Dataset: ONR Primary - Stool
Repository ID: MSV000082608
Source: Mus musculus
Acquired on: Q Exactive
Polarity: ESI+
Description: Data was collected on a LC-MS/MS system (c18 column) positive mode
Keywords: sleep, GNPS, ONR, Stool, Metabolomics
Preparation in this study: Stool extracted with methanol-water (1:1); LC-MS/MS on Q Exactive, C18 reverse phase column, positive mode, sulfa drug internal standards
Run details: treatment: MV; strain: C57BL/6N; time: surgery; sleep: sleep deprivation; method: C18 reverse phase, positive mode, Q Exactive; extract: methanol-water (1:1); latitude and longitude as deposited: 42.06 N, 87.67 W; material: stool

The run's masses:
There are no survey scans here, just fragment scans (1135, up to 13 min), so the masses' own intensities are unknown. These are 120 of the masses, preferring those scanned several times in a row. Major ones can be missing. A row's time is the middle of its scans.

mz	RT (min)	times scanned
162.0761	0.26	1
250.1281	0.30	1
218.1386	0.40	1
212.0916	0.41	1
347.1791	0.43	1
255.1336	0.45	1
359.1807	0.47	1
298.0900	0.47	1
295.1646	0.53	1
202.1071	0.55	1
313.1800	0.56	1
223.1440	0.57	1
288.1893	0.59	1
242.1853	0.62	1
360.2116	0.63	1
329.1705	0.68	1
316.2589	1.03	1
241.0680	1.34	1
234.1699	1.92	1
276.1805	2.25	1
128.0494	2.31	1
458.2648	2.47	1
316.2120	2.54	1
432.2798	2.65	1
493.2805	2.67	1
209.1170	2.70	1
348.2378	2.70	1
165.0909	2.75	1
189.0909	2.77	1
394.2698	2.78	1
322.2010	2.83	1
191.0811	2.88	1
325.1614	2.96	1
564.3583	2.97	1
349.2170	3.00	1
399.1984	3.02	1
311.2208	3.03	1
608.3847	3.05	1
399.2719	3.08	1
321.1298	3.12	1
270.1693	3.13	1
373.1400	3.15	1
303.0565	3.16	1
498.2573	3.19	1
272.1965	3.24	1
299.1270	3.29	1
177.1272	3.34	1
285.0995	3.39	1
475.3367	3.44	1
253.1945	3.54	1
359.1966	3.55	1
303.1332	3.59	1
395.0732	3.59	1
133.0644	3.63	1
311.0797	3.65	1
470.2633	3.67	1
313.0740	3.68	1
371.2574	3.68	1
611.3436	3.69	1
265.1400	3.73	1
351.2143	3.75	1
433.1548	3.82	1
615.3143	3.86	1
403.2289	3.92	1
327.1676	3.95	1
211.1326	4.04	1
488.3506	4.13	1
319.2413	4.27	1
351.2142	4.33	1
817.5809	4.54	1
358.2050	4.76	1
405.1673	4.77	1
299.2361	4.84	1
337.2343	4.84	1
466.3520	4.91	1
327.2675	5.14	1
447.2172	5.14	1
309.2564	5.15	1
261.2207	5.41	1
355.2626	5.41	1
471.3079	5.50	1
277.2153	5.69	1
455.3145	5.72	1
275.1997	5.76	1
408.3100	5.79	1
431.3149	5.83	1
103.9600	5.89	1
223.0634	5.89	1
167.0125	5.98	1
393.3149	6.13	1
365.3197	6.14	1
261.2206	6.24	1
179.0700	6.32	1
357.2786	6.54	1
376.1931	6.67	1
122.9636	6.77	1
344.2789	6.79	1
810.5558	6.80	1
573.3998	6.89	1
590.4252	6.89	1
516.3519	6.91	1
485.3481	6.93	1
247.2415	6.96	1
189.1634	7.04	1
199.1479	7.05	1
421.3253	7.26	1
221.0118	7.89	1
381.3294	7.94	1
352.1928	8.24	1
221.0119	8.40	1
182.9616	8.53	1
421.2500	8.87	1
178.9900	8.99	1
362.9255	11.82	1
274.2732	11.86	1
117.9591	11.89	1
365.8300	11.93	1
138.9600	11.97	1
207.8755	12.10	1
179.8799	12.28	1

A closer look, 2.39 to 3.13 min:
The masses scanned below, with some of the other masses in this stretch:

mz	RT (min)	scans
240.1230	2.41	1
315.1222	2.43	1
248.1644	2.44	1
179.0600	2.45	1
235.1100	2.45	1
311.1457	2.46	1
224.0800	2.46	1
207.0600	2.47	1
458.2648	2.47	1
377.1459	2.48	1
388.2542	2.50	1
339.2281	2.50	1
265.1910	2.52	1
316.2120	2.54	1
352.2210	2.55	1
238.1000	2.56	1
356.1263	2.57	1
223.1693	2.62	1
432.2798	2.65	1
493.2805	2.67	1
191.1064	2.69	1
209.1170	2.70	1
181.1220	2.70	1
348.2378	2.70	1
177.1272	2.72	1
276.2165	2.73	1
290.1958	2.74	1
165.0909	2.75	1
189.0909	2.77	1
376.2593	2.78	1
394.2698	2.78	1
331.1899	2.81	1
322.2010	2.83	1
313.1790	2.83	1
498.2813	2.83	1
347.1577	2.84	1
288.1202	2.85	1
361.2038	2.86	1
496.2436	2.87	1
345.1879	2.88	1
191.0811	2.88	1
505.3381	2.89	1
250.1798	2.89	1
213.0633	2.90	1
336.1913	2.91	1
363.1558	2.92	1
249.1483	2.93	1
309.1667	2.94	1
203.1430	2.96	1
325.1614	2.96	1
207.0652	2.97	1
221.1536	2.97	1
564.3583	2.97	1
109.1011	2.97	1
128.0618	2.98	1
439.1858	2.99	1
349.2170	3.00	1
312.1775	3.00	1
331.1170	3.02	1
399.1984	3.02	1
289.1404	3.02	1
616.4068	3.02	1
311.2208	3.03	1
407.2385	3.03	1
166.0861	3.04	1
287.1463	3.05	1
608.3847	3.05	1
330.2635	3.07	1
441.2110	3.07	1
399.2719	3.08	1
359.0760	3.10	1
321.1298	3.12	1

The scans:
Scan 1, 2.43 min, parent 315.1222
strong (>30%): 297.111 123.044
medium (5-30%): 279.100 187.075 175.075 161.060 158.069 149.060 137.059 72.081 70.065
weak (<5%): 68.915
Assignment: Ion C18H19O5+, likely [M+H]+ of C18H18O5; structure open. (p = 0.76).
Peak formulas, by exact mass:
  123.044 = C7H7O2+
  137.059 = C8H9O2+
  149.060 = C9H9O2+
  161.060 = C10H9O2+
  175.075 = C11H11O2+
  187.075 = C12H11O2+
  297.111 = C18H17O4+ (loss of H2O)

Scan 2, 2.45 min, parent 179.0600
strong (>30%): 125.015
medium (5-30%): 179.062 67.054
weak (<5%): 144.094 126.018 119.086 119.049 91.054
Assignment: Ion C11H12Cl+, likely [M+H]+ of C11H11Cl; structure open. (p = 0.79). Likely class: Benzene and substituted derivatives.
Peak formulas, by exact mass:
  67.054 = C5H7+
  91.054 = C7H7+ (loss of C4H5Cl)
  125.015 = C7H6Cl+ (loss of C4H6)
  179.062 = precursor

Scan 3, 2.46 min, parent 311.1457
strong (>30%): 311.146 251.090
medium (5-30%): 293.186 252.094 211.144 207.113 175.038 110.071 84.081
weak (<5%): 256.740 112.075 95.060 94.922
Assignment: [2M+H]+ of C6H9N3O2; best candidate, uncertain: histidine, NC(Cc1c[nH]cn1)C(=O)O. This ion alone may not settle the call. (p = 0.68).
Peak formulas, by exact mass:
  84.081 = C5H10N+
  95.060 = C5H7N2+
  110.071 = C5H8N3+
  112.075 = C6H10NO+
  251.090 = C11H13N3O4+•
  311.146 = precursor

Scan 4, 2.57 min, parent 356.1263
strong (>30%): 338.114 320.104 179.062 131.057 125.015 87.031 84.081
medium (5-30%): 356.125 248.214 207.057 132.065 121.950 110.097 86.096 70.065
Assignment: Mass differences fit 2 H2O to 320.104. Formula candidates: C16H23NO6P+ 0.63; C17H23ClNO5+ 0.08. Top candidate: [M+H]+ of C16H22NO6P. Under C16H23NO6P+: fragment formulas: 338.114 C16H21NO5P+, 320.104 C16H19NO4P+, 132.065 C5H10NO3+, 110.097 C7H12N+, 86.096 C5H12N+, 84.081 C5H10N+, 70.065 C4H8N+.

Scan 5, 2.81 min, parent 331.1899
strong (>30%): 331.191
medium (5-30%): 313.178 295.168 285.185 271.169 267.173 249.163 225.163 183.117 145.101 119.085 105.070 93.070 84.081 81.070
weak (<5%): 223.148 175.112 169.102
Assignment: Mass differences fit H2O to 313.178, CH2O2 to 285.185, C2H4O2 to 271.169, CH2O2 + H2O to 267.173. Low-mass fragments fit 169.102 C13H13+, 145.101 C11H13+, 119.085 C9H11+, 105.070 C8H9+, 93.070 C7H9+, 84.081 C5H10N+, 81.070 C6H9+. Commonly read as 84.081 (lysine or pipecolate immonium), though other structures fit.

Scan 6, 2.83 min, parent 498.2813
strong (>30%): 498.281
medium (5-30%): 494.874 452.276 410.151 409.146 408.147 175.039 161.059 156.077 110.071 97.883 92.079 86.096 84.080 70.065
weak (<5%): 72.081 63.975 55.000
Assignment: Ion formula probably C24H40N3O8+. This scan alone may not settle the call. (p = 0.67).
Peak formulas, by exact mass:
  70.065 = C4H8N+
  72.081 = C4H10N+
  84.080 = C5H10N+
  86.096 = C5H12N+
  110.071 = C5H8N3+
  156.077 = C6H10N3O2+
  161.059 = C10H9O2+
  175.039 = C10H7O3+
  452.276 = C23H38N3O6+ (loss of CH2O2)
  498.281 = precursor

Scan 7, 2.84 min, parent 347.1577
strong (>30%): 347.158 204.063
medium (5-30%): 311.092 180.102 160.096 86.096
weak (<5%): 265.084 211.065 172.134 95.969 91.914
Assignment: Low-mass fragments fit 160.096 C7H14NO3+, 86.096 C5H12N+. Commonly read as 86.096 (leucine or isoleucine immonium), though other structures fit.

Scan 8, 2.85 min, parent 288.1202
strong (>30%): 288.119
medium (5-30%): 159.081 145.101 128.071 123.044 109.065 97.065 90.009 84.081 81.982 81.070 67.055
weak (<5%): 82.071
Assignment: Ion formula probably C14H19NNaO4+. This scan alone may not settle the call. (p = 0.73).
Peak formulas, by exact mass:
  67.055 = C5H7+
  81.070 = C6H9+
  84.081 = C5H10N+
  97.065 = C6H9O+
  109.065 = C7H9O+
  123.044 = C7H7O2+
  128.071 = C6H10NO2+
  145.101 = C11H13+
  159.081 = C11H11O+
  288.119 = precursor
Structure candidates for C14H19NO4 [M+Na]+, most likely first:
  18% (4-nitrophenyl) octanoate, CCCCCCCC(=O)Oc1ccc([N+](=O)[O-])cc1
  4% CNC(=O)CC(C(=O)O)c1ccc(OC(C)C)cc1
  78% none of these

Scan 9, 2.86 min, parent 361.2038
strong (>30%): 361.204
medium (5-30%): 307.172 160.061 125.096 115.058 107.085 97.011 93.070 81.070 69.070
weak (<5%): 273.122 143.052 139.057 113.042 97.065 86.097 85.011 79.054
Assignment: Mass differences fit 3 H2O to 307.172. Low-mass fragments fit 125.096 C8H13O+, 107.085 C8H11+, 97.065 C6H9O+, 93.070 C7H9+, 86.097 C5H12N+, 81.070 C6H9+, 79.054 C6H7+, 69.070 C5H9+. Commonly read as 86.097 (leucine or isoleucine immonium), though other structures fit.

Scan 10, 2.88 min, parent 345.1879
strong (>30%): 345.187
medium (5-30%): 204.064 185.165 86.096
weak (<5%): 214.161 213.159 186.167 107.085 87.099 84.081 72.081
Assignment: Ion formula probably C13H25N6O5+. This spectrum alone may not be enough to confirm it. (p = 0.68).
Peak formulas, by exact mass:
  72.081 = C4H10N+
  84.081 = C5H10N+
  86.096 = C5H12N+
  185.165 = C10H21N2O+
  213.159 = C11H21N2O2+
  345.187 = precursor

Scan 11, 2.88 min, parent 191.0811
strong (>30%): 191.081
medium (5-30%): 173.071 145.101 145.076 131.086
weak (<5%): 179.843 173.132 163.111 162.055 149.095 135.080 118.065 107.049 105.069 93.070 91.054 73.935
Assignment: Ion C10H11N2O2+, likely [M+H]+ of C10H10N2O2; structure open. (p = 0.72).
Peak formulas, by exact mass:
  91.054 = C7H7+
  93.070 = C7H9+ (loss of C3H2N2O2)
  105.069 = C8H9+ (loss of C2H2N2O2)
  107.049 = C7H7O+ (loss of C3H4N2O)
  118.065 = C8H8N+ (loss of C2H3NO2)
  135.080 = C9H11O+ (loss of CN2O)
  145.076 = C9H9N2+ (loss of CH2O2)
  162.055 = C9H8NO2+ (loss of CH3N)
  173.071 = C10H9N2O+ (loss of H2O)
  191.081 = precursor

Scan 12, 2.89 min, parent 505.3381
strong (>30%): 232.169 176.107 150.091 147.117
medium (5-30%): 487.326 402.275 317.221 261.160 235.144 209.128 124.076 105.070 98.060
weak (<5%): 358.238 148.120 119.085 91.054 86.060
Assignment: Low-mass fragments fit 150.091 C9H12NO+, 147.117 C11H15+, 124.076 C7H10NO+, 105.070 C8H9+, 98.060 C5H8NO+. Formula candidates: C27H45N4O5+ 0.45.

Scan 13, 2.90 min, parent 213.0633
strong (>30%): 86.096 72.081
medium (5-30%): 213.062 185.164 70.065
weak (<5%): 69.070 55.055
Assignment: Appears at about the same time as scan 11, and the two masses fit one molecule, C10H10N2O2, as [M+H]+ there and [M+Na]+ here. So this ion is probably C10H10N2NaO2+.

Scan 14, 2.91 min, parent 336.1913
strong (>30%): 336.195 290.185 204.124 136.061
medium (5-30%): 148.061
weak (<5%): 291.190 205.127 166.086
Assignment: Mass differences fit CH2O2 to 290.185. Low-mass fragments fit 148.061 C6H6N5+, 136.061 C5H6N5+. Commonly read as 136.061 (protonated adenine), though other structures fit.

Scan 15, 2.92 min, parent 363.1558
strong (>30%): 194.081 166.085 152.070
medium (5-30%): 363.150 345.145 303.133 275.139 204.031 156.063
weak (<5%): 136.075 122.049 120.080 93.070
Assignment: Ion formula probably C18H23N2O6+. (p = 0.50).
Peak formulas, by exact mass:
  93.070 = C7H9+
  120.080 = C8H10N+
  136.075 = C8H10NO+
  152.070 = C8H10NO2+
  166.085 = C9H12NO2+
  194.081 = C10H12NO3+
  275.139 = C15H19N2O3+ (loss of C3H4O3)
  303.133 = C16H19N2O4+ (loss of C2H4O2)
  345.145 = C18H21N2O5+ (loss of H2O)
  363.150 = precursor

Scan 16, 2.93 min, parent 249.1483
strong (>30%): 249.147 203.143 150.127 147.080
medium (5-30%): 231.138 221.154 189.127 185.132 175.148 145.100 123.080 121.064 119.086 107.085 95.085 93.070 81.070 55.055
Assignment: Mass differences fit H2O to 231.138, CH2O2 to 203.143, CH2O2 + H2O to 185.132, C2H2O3 to 175.148. Low-mass fragments fit 145.100 C11H13+, 123.080 C8H11O+, 119.086 C9H11+, 107.085 C8H11+, 95.085 C7H11+, 93.070 C7H9+, 81.070 C6H9+, 55.055 C4H7+.

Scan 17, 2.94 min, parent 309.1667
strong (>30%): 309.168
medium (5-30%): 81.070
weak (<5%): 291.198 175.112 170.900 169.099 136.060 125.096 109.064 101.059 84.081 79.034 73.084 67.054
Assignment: Low-mass fragments fit 125.096 C8H13O+, 109.064 C7H9O+, 84.081 C5H10N+, 81.070 C6H9+, 67.054 C5H7+. Commonly read as 84.081 (lysine or pipecolate immonium), though other structures fit.

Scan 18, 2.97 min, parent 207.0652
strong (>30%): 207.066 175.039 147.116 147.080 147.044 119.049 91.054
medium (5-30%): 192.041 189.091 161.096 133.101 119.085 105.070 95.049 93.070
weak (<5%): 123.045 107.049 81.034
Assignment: Likely Sinapic acid, COc1cc(C=CC(=O)O)cc(OC)c1O (C11H12O5, [M+H-H2O]+). (p = 0.85). Likely class: Cinnamic acids and derivatives.
Peak formulas, by exact mass:
  81.034 = C5H5O+
  91.054 = C7H7+ benzyl/tropylium
  93.070 = C7H9+
  95.049 = C6H7O+
  105.070 = C8H9+
  107.049 = C7H7O+
  119.049 = C8H7O+ (loss of C3H4O3)
  119.085 = C9H11+ (loss of C2O4)
  123.045 = C7H7O2+ (loss of C4H4O2)
  147.044 = C9H7O2+ coumaroyl acylium
  175.039 = C10H7O3+ (loss of CH4O)
  192.041 = C10H8O4+•
  207.066 = precursor
Structure candidates for C11H12O5 [M+H-H2O]+, most likely first:
  85% Sinapic acid, COc1cc(C=CC(=O)O)cc(OC)c1O
  15% none of these

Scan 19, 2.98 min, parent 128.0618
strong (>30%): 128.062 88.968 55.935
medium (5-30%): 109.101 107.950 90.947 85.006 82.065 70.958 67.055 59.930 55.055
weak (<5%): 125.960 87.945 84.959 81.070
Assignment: Reads as inorganic or metal-containing ion. (p = 0.80)

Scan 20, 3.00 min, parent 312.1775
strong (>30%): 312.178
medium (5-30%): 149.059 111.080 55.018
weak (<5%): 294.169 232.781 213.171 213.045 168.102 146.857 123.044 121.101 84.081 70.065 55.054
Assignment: Ion formula probably C14H27NNaO5+. This ion alone may not settle the call. (p = 0.61).
Peak formulas, by exact mass:
  55.018 = C3H3O+
  55.054 = C4H7+
  70.065 = C4H8N+
  84.081 = C5H10N+
  111.080 = C7H11O+
  121.101 = C9H13+
  123.044 = C7H7O2+
  149.059 = C9H9O2+
  168.102 = C9H14NO2+
  312.178 = precursor

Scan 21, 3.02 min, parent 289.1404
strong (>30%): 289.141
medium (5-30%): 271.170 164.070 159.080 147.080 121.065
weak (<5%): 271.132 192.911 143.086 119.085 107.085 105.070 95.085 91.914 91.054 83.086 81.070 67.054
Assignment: Ion formula probably C15H22NaO4+. (p = 0.58).
Peak formulas, by exact mass:
  67.054 = C5H7+
  81.070 = C6H9+
  83.086 = C6H11+
  91.054 = C7H7+
  95.085 = C7H11+
  105.070 = C8H9+
  107.085 = C8H11+
  119.085 = C9H11+
  121.065 = C8H9O+
  143.086 = C11H11+
  147.080 = C10H11O+
  159.080 = C11H11O+
  289.141 = precursor

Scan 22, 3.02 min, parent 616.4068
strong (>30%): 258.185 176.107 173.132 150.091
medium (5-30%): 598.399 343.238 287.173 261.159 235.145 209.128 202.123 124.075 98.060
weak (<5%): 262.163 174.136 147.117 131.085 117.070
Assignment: Low-mass fragments fit 173.132 C13H17+, 150.091 C9H12NO+, 124.075 C7H10NO+, 98.060 C5H8NO+.

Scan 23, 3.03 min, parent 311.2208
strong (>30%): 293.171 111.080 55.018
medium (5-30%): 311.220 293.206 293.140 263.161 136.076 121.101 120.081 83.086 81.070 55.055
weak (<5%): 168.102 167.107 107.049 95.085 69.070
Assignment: Low-mass fragments fit 121.101 C9H13+, 120.081 C8H10N+, 111.080 C7H11O+, 83.086 C6H11+, 81.070 C6H9+, 55.055 C4H7+, 55.018 C3H3O+. Commonly read as 120.081 (phenylalanine immonium), though other structures fit.

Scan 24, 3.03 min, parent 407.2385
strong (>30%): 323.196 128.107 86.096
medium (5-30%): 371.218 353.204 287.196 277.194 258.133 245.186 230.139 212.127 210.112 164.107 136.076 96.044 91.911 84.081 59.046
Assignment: Ion formula probably C18H35N2O8+. (p = 0.54).
Peak formulas, by exact mass:
  84.081 = C5H10N+
  86.096 = C5H12N+
  96.044 = C5H6NO+
  128.107 = C7H14NO+
  136.076 = C8H10NO+
  164.107 = C10H14NO+
  210.112 = C11H16NO3+
  230.139 = C11H20NO4+
  245.186 = C12H25N2O3+
  258.133 = C12H20NO5+
  287.196 = C14H27N2O4+
  323.196 = C17H27N2O4+
  371.218 = C18H31N2O6+ (loss of 2 H2O)

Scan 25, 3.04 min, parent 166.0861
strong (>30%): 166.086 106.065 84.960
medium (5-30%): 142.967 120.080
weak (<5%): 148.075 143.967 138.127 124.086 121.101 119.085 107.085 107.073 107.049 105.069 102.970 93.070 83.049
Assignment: Ion C9H12NO2+, likely [M+H]+ of C9H11NO2; structure open. (p = 0.90).
Peak formulas, by exact mass:
  93.070 = C7H9+ (loss of C2H3NO2)
  106.065 = C7H8N+ (loss of C2H4O2)
  107.085 = C8H11+ (loss of CHNO2)
  120.080 = C8H10N+ (loss of CH2O2)
  148.075 = C9H10NO+ (loss of H2O)
  166.086 = precursor
Structure candidates for C9H11NO2 [M+H]+, most likely first:
  42% 3-(4-Aminophenyl)propionic acid, Nc1ccc(CCC(=O)O)cc1
  3% 3-(3-aminophenyl)propanoic acid, Nc1cccc(CCC(=O)O)c1
  55% none of these

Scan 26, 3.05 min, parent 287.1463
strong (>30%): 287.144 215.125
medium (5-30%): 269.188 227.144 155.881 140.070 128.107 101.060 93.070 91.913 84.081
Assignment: Low-mass fragments fit 128.107 C7H14NO+, 101.060 C5H9O2+, 93.070 C7H9+, 84.081 C5H10N+. Commonly read as 84.081 (lysine or pipecolate immonium), though other structures fit.

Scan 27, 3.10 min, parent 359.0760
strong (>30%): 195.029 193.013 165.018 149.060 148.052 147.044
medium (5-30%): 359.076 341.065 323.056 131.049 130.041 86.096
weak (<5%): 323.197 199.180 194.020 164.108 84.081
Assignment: Low-mass fragments fit 86.096 C5H12N+. Commonly read as 86.096 (leucine or isoleucine immonium), though other structures fit. Formula candidates: C10H21N2O8P2+ 0.19.

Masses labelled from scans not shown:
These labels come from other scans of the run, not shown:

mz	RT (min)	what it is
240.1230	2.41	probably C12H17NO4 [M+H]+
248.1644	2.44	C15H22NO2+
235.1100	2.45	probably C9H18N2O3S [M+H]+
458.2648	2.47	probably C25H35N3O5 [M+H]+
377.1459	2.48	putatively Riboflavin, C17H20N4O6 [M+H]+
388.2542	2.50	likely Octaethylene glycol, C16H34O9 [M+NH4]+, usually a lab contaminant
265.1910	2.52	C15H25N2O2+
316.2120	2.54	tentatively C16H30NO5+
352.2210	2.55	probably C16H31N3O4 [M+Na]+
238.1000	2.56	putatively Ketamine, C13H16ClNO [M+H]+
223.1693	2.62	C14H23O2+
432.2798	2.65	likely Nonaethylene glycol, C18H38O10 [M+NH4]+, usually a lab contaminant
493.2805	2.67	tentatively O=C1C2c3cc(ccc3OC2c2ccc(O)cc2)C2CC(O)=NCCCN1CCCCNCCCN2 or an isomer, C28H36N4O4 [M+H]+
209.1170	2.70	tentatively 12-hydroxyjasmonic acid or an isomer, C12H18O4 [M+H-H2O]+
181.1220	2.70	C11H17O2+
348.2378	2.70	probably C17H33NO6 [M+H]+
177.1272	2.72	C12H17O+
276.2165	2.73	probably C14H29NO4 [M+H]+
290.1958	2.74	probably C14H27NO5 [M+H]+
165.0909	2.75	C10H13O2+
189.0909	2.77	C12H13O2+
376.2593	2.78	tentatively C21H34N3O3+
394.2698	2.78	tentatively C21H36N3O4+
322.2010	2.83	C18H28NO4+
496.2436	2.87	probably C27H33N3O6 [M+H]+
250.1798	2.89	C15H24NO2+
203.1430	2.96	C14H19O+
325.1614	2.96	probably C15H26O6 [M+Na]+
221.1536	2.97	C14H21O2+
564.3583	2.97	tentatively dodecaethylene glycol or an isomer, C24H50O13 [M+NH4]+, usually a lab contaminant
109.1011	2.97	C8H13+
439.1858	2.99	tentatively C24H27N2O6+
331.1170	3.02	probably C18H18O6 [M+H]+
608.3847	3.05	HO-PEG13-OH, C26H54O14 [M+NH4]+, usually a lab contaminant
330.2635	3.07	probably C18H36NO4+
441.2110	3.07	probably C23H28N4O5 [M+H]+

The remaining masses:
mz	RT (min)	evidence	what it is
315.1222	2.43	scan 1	probably C18H18O5 [M+H]+
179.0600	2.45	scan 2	probably C11H11Cl [M+H]+
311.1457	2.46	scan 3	tentatively histidine, C6H9N3O2 [2M+H]+
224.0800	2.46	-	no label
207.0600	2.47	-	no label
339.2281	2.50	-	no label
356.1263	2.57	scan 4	no label
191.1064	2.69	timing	probably [M+H-2H2O]+ of the molecule that gives 209.1170 (tentatively 12-hydroxyjasmonic acid or an isomer)
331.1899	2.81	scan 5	no label
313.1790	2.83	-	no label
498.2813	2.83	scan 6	tentatively C24H40N3O8+
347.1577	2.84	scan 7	no label
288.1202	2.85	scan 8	tentatively C14H19NNaO4+
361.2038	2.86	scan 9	no label
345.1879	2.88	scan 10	tentatively C13H25N6O5+
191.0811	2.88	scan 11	probably C10H10N2O2 [M+H]+
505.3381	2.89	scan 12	no label
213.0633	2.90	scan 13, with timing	probably [M+Na]+ of the molecule that gives 191.0811 (C10H10N2O2)
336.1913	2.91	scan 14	no label
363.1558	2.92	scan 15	tentatively C18H23N2O6+
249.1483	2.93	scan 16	no label
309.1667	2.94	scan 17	no label
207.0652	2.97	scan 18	likely Sinapic acid, C11H12O5 [M+H-H2O]+
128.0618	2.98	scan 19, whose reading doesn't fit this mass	no label
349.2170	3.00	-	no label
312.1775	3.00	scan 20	tentatively C14H27NNaO5+
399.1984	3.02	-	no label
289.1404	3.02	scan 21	tentatively C15H22NaO4+
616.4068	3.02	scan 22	no label
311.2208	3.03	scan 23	no label
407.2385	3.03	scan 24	tentatively C18H35N2O8+
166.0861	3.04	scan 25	probably C9H11NO2 [M+H]+
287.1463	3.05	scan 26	no label
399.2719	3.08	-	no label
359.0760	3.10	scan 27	no label
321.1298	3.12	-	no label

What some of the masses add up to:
- At 2.70 min, 2 masses probably come from one molecule, tentatively 12-hydroxyjasmonic acid or an isomer (C12H18O4): 209.1170 [M+H-H2O]+ and 191.1064 [M+H-2H2O]+.
- At 2.88 min, 2 masses probably come from one molecule, C10H10N2O2: 191.0811 [M+H]+ and 213.0633 [M+Na]+.